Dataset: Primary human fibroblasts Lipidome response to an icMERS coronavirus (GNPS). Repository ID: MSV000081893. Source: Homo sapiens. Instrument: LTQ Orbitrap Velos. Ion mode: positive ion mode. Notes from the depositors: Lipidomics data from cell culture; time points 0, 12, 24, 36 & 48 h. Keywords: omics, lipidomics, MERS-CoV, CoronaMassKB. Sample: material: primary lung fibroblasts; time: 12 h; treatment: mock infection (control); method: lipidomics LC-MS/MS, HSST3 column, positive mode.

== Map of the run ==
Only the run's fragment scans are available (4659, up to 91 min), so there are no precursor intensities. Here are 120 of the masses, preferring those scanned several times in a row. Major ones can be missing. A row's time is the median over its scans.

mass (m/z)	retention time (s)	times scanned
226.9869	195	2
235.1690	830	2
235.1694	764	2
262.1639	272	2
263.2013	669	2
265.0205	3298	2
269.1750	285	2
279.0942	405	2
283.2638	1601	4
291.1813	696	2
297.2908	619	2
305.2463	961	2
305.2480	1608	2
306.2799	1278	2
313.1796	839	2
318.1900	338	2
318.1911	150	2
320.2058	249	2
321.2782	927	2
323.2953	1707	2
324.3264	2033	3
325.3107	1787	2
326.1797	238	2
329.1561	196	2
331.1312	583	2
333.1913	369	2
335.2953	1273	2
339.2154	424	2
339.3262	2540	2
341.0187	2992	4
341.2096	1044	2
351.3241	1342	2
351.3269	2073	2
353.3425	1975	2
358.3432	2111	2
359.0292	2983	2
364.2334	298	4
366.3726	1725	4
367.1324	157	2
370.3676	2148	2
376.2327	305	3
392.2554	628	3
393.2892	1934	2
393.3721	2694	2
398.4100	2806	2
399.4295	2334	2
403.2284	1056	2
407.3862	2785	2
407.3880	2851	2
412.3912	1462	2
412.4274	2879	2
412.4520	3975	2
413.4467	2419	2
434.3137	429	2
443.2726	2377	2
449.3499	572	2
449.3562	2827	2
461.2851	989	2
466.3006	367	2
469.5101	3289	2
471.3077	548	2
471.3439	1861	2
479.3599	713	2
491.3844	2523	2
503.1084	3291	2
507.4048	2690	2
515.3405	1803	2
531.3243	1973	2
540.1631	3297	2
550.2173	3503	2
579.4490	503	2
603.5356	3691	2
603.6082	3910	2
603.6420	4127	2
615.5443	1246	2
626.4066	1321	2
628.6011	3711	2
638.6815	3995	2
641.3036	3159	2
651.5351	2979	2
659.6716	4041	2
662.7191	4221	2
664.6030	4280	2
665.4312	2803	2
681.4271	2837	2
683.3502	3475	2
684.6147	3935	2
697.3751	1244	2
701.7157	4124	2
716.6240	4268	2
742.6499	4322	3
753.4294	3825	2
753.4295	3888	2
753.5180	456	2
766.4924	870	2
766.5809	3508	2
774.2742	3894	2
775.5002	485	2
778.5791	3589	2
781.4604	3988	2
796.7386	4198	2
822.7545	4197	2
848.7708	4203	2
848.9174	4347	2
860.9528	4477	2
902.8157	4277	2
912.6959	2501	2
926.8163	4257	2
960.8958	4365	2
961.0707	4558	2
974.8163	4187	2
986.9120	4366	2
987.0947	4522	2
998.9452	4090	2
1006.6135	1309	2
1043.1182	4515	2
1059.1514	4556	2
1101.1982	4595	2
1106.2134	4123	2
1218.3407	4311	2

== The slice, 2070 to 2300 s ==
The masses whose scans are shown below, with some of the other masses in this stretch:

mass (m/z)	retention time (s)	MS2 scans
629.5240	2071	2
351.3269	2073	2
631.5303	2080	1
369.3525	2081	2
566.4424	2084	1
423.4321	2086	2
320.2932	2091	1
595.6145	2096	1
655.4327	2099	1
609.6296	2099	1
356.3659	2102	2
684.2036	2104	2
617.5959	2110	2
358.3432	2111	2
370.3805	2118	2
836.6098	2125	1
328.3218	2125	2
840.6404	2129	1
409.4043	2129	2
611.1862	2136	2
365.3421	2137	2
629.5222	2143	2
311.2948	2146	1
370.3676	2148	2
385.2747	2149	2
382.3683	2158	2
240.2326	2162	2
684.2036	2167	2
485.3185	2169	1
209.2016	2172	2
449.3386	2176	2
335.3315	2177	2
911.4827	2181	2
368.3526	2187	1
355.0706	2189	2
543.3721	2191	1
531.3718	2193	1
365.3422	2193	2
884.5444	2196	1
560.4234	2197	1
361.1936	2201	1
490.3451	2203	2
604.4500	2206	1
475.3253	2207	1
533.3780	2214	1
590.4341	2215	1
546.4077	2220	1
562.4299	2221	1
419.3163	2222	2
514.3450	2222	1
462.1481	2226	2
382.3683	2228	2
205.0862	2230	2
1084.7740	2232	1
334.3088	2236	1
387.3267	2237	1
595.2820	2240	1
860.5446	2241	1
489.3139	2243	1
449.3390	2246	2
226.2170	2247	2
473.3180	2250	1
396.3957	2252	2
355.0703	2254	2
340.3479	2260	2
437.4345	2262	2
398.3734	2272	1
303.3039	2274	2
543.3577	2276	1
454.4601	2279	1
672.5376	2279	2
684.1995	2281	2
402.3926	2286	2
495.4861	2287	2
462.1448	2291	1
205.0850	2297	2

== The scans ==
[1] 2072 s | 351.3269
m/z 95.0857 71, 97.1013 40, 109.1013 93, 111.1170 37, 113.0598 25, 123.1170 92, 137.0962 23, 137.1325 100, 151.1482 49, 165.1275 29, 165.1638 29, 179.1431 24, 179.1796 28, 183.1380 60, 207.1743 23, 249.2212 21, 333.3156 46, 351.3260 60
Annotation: Composition C23H43O2+; not identified further.

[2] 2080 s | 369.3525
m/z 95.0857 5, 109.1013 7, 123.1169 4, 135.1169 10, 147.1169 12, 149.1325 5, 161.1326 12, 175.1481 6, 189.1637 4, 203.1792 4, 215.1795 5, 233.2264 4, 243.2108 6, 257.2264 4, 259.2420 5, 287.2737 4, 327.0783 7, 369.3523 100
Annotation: Composition C27H45+; not identified further. Class: Steroids and steroid derivatives.

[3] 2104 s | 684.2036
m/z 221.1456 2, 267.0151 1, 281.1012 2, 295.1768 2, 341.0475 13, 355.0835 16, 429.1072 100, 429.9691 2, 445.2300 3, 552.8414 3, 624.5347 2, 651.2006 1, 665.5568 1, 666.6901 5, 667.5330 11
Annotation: Likely siloxane background ion. This scan alone may not settle the call.

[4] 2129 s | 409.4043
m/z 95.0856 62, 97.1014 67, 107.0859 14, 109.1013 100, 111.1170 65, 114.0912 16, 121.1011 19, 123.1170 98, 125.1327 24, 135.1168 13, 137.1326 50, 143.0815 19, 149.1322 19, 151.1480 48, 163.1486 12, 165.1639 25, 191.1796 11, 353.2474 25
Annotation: C27H53O2+; most likely C27H52O2 as [M+H]+. No structure assigned.

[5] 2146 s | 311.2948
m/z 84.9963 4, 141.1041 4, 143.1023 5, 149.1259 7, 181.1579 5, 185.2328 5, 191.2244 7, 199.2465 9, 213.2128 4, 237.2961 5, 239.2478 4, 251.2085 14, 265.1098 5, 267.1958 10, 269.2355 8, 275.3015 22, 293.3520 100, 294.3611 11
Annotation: Ion formula probably C20H39O2+.

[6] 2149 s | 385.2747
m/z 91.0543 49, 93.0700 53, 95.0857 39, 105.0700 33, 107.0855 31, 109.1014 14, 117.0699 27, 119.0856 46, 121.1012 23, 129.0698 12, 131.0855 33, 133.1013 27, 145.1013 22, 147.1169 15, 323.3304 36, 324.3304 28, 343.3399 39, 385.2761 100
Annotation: Composition C25H37O3+; not identified further.

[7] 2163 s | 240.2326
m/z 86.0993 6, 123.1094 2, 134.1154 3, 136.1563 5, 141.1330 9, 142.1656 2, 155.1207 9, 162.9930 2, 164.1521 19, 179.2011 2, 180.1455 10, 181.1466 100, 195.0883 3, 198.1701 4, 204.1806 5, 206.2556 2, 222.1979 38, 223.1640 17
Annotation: Ion formula probably C15H30NO+.

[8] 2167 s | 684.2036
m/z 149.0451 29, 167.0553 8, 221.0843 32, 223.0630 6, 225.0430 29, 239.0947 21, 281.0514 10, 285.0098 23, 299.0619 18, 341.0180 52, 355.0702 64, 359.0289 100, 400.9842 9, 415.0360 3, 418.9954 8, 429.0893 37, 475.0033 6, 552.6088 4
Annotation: Likely siloxane background ion.

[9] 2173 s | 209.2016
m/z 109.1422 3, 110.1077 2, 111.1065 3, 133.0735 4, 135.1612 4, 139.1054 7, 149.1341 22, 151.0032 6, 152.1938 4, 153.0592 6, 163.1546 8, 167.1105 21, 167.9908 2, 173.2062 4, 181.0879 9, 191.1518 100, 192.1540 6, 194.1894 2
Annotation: Composition C13H25N2+; not identified further. This scan alone may not settle the call. Some main peaks are unassigned, so the spectrum may be mixed.

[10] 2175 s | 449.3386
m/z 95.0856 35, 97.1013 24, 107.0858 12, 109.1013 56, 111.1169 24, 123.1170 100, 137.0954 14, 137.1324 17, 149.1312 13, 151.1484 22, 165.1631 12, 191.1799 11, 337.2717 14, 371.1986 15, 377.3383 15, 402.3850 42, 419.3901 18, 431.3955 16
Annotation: Small ions: 123.1170 C9H15+, 111.1169 C8H15+, 109.1013 C8H13+, 97.1013 C7H13+, 95.0856 C7H11+.

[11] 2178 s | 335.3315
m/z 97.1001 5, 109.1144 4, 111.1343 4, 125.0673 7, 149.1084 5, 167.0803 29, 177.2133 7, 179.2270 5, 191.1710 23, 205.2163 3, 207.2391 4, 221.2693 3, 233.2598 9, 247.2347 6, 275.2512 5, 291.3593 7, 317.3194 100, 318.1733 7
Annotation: Mass differences fit H2O to 317.3194. Ion formula probably C23H43O+.

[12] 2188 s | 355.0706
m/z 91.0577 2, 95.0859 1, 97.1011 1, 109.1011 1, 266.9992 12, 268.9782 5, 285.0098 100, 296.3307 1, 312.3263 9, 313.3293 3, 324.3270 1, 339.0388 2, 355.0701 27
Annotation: Likely siloxane background ion.

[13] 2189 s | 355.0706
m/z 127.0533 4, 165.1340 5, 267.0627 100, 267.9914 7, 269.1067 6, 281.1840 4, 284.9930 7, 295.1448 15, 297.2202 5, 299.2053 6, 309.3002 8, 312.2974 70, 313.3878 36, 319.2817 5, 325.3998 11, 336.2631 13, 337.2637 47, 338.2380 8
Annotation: Likely siloxane background ion. This scan alone may not settle the call.

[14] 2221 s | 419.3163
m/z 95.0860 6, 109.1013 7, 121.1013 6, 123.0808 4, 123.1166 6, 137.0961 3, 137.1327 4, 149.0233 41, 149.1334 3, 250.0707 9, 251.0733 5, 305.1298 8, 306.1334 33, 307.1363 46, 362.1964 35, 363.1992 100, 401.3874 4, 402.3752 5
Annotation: C26H43O4+; most likely C26H42O4 as [M+H]+. No structure assigned. Some main peaks are unassigned, so the spectrum may be mixed.

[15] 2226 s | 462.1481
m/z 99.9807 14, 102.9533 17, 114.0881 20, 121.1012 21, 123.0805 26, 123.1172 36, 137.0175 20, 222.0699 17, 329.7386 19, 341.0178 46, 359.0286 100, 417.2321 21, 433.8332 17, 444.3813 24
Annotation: Small ions: 123.1172 C9H15+, 121.1012 C9H13+.

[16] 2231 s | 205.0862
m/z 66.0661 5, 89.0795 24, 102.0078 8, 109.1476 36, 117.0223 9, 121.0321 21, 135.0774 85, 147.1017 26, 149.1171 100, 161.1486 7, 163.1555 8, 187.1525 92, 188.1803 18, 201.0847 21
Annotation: Composition C12H13O3+; not identified further. This scan alone may not settle the call. Some main peaks are unassigned, so the spectrum may be mixed.

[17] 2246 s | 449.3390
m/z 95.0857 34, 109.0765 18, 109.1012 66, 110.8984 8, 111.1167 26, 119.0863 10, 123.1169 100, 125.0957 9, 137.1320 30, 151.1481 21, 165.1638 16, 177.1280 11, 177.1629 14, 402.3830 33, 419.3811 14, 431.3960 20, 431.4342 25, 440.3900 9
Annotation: Small ions: 151.1481 C11H19+, 123.1169 C9H15+, 111.1167 C8H15+, 109.1012 C8H13+, 95.0857 C7H11+. Ranked ion formulas (unconfirmed): C26H45N2O4+ 0.25.

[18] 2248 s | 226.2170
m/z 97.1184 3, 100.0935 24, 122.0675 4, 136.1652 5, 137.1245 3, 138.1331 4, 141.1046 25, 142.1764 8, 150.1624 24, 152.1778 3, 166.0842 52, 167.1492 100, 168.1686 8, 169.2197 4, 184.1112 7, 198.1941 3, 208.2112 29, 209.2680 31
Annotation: Ion formula probably C14H28NO+. This scan alone may not settle the call. Some main peaks are unassigned, so the spectrum may be mixed.

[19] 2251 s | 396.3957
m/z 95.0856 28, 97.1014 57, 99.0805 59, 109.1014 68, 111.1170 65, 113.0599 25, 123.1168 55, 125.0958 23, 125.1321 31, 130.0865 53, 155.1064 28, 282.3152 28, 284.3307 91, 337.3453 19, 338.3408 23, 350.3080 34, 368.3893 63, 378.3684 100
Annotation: Small ions: 125.1321 C9H17+, 123.1168 C9H15+, 111.1170 C8H15+, 109.1014 C8H13+, 97.1014 C7H13+.

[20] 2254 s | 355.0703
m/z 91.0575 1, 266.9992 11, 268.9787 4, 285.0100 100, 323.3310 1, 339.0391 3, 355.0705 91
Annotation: Likely siloxane background ion.

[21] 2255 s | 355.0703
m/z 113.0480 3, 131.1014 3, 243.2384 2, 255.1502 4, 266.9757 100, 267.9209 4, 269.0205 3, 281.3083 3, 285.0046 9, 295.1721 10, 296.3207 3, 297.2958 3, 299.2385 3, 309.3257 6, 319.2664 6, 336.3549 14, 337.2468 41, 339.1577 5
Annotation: Likely siloxane background ion. This scan alone may not settle the call.

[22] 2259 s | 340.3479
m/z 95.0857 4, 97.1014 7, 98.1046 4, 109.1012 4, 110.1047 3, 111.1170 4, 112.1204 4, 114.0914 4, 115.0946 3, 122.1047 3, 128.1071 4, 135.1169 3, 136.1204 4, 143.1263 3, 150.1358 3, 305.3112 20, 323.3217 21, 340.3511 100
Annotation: Mass differences fit NH3 to 323.3217, H2O + NH3 to 305.3112. Small ions: 135.1169 C10H15+, 111.1170 C8H15+, 109.1012 C8H13+, 97.1014 C7H13+, 95.0857 C7H11+.

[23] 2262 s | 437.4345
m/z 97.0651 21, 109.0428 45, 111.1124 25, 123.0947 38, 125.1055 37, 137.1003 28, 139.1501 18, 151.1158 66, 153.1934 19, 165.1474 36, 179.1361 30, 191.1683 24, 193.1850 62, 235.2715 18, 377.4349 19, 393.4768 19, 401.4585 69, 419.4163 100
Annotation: Composition C29H57O2+; not identified further. This scan alone may not settle the call. Some main peaks are unassigned, so the spectrum may be mixed.

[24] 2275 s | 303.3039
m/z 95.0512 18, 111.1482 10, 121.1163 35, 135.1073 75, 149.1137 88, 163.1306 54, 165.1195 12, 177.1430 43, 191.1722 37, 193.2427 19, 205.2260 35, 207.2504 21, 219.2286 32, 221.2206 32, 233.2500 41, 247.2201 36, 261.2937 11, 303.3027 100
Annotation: Ion formula probably C22H39+. This scan alone may not settle the call. Some main peaks are unassigned, so the spectrum may be mixed.

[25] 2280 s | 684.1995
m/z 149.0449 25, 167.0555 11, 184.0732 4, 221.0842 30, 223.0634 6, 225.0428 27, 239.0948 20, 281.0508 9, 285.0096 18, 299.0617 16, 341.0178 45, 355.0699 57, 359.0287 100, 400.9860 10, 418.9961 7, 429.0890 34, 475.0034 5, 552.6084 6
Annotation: Likely siloxane background ion.

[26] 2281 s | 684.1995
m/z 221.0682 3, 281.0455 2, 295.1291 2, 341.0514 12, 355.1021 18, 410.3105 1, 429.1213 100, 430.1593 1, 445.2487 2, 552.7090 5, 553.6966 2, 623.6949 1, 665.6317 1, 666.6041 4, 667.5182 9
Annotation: Likely siloxane background ion. This scan alone may not settle the call.

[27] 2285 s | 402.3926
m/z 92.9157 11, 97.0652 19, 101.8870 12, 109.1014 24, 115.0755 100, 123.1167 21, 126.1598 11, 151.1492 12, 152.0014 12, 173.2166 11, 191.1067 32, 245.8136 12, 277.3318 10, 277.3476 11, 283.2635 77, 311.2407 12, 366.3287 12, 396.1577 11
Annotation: Small ions: 151.1492 C11H19+, 123.1167 C9H15+, 109.1014 C8H13+. Ranked ion formulas (unconfirmed): C24H52NO3+ 0.13.

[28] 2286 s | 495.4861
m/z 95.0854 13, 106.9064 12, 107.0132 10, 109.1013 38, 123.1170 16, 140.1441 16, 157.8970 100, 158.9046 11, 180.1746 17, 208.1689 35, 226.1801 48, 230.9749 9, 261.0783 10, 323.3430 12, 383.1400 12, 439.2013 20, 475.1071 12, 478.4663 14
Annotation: Small ions: 140.1441 C9H18N+, 123.1170 C9H15+, 109.1013 C8H13+, 95.0854 C7H11+.

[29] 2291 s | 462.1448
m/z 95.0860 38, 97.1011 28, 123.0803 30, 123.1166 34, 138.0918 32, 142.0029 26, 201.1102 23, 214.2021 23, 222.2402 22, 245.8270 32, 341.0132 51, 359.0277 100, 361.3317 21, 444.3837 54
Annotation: Small ions: 123.1166 C9H15+, 97.1011 C7H13+, 95.0860 C7H11+.

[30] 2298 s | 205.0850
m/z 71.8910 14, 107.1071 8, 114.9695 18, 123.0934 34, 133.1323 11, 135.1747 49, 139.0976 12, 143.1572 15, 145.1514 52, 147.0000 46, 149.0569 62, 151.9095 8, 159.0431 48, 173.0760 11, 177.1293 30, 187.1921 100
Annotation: Mass differences fit C2H6O to 159.0431. Ion formula probably C12H13O3+. This scan alone may not settle the call. Some main peaks are unassigned, so the spectrum may be mixed.

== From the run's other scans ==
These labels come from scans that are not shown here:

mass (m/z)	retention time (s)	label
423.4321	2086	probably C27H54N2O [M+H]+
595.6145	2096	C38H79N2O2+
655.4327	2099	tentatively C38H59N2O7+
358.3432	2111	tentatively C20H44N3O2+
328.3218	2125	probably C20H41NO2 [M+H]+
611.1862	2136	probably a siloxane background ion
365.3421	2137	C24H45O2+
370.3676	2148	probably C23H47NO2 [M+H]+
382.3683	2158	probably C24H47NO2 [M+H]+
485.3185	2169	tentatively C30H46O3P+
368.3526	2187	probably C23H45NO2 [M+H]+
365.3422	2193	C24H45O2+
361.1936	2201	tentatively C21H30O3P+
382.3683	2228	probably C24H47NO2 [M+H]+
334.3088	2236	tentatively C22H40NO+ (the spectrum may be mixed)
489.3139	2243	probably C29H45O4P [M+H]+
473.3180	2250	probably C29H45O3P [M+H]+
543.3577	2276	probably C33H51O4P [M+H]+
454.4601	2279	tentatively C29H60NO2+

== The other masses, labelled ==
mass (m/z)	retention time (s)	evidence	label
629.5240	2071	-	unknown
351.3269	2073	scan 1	C23H43O2+
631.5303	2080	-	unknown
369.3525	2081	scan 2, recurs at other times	C27H45+ (perhaps background, or a peak's tail)
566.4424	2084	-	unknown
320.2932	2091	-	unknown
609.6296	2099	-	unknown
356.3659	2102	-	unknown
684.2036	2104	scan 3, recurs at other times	probably a siloxane background ion (perhaps background, or a peak's tail)
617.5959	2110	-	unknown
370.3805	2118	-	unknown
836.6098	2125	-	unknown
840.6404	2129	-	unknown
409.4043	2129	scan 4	probably C27H52O2 [M+H]+
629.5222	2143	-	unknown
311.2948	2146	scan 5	tentatively C20H39O2+
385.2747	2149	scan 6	C25H37O3+
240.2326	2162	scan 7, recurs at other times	tentatively C15H30NO+ (perhaps background, or a peak's tail)
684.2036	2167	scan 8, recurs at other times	probably a siloxane background ion (perhaps background, or a peak's tail)
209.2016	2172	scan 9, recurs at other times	probably C13H25N2+ (the spectrum may be mixed) (perhaps background, or a peak's tail)
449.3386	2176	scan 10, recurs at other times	unknown (perhaps background, or a peak's tail)
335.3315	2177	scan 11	tentatively C23H43O+
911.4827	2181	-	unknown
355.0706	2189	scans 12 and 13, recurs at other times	probably a siloxane background ion (perhaps background, or a peak's tail)
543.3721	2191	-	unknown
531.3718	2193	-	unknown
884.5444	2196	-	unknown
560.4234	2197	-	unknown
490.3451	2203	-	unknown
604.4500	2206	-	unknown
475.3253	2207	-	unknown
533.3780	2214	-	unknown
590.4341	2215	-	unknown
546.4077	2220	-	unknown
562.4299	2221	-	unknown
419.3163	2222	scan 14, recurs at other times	probably C26H42O4 [M+H]+ (the spectrum may be mixed) (perhaps background, or a peak's tail)
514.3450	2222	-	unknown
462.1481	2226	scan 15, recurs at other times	unknown (perhaps background, or a peak's tail)
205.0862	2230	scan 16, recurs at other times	probably C12H13O3+ (the spectrum may be mixed) (perhaps background, or a peak's tail)
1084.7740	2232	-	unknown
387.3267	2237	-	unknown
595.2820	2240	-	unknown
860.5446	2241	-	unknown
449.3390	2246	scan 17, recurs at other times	unknown (perhaps background, or a peak's tail)
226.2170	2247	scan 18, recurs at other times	tentatively C14H28NO+ (the spectrum may be mixed) (perhaps background, or a peak's tail)
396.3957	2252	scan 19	unknown
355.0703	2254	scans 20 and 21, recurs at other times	probably a siloxane background ion (perhaps background, or a peak's tail)
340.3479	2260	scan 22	unknown
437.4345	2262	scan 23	probably C29H57O2+ (the spectrum may be mixed)
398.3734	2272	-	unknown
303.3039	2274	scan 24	tentatively C22H39+ (the spectrum may be mixed)
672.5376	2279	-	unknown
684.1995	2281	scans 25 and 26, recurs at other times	probably a siloxane background ion (perhaps background, or a peak's tail)
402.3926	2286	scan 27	unknown
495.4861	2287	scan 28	unknown
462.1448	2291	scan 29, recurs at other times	unknown (perhaps background, or a peak's tail)
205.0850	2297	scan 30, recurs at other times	tentatively C12H13O3+ (the spectrum may be mixed) (perhaps background, or a peak's tail)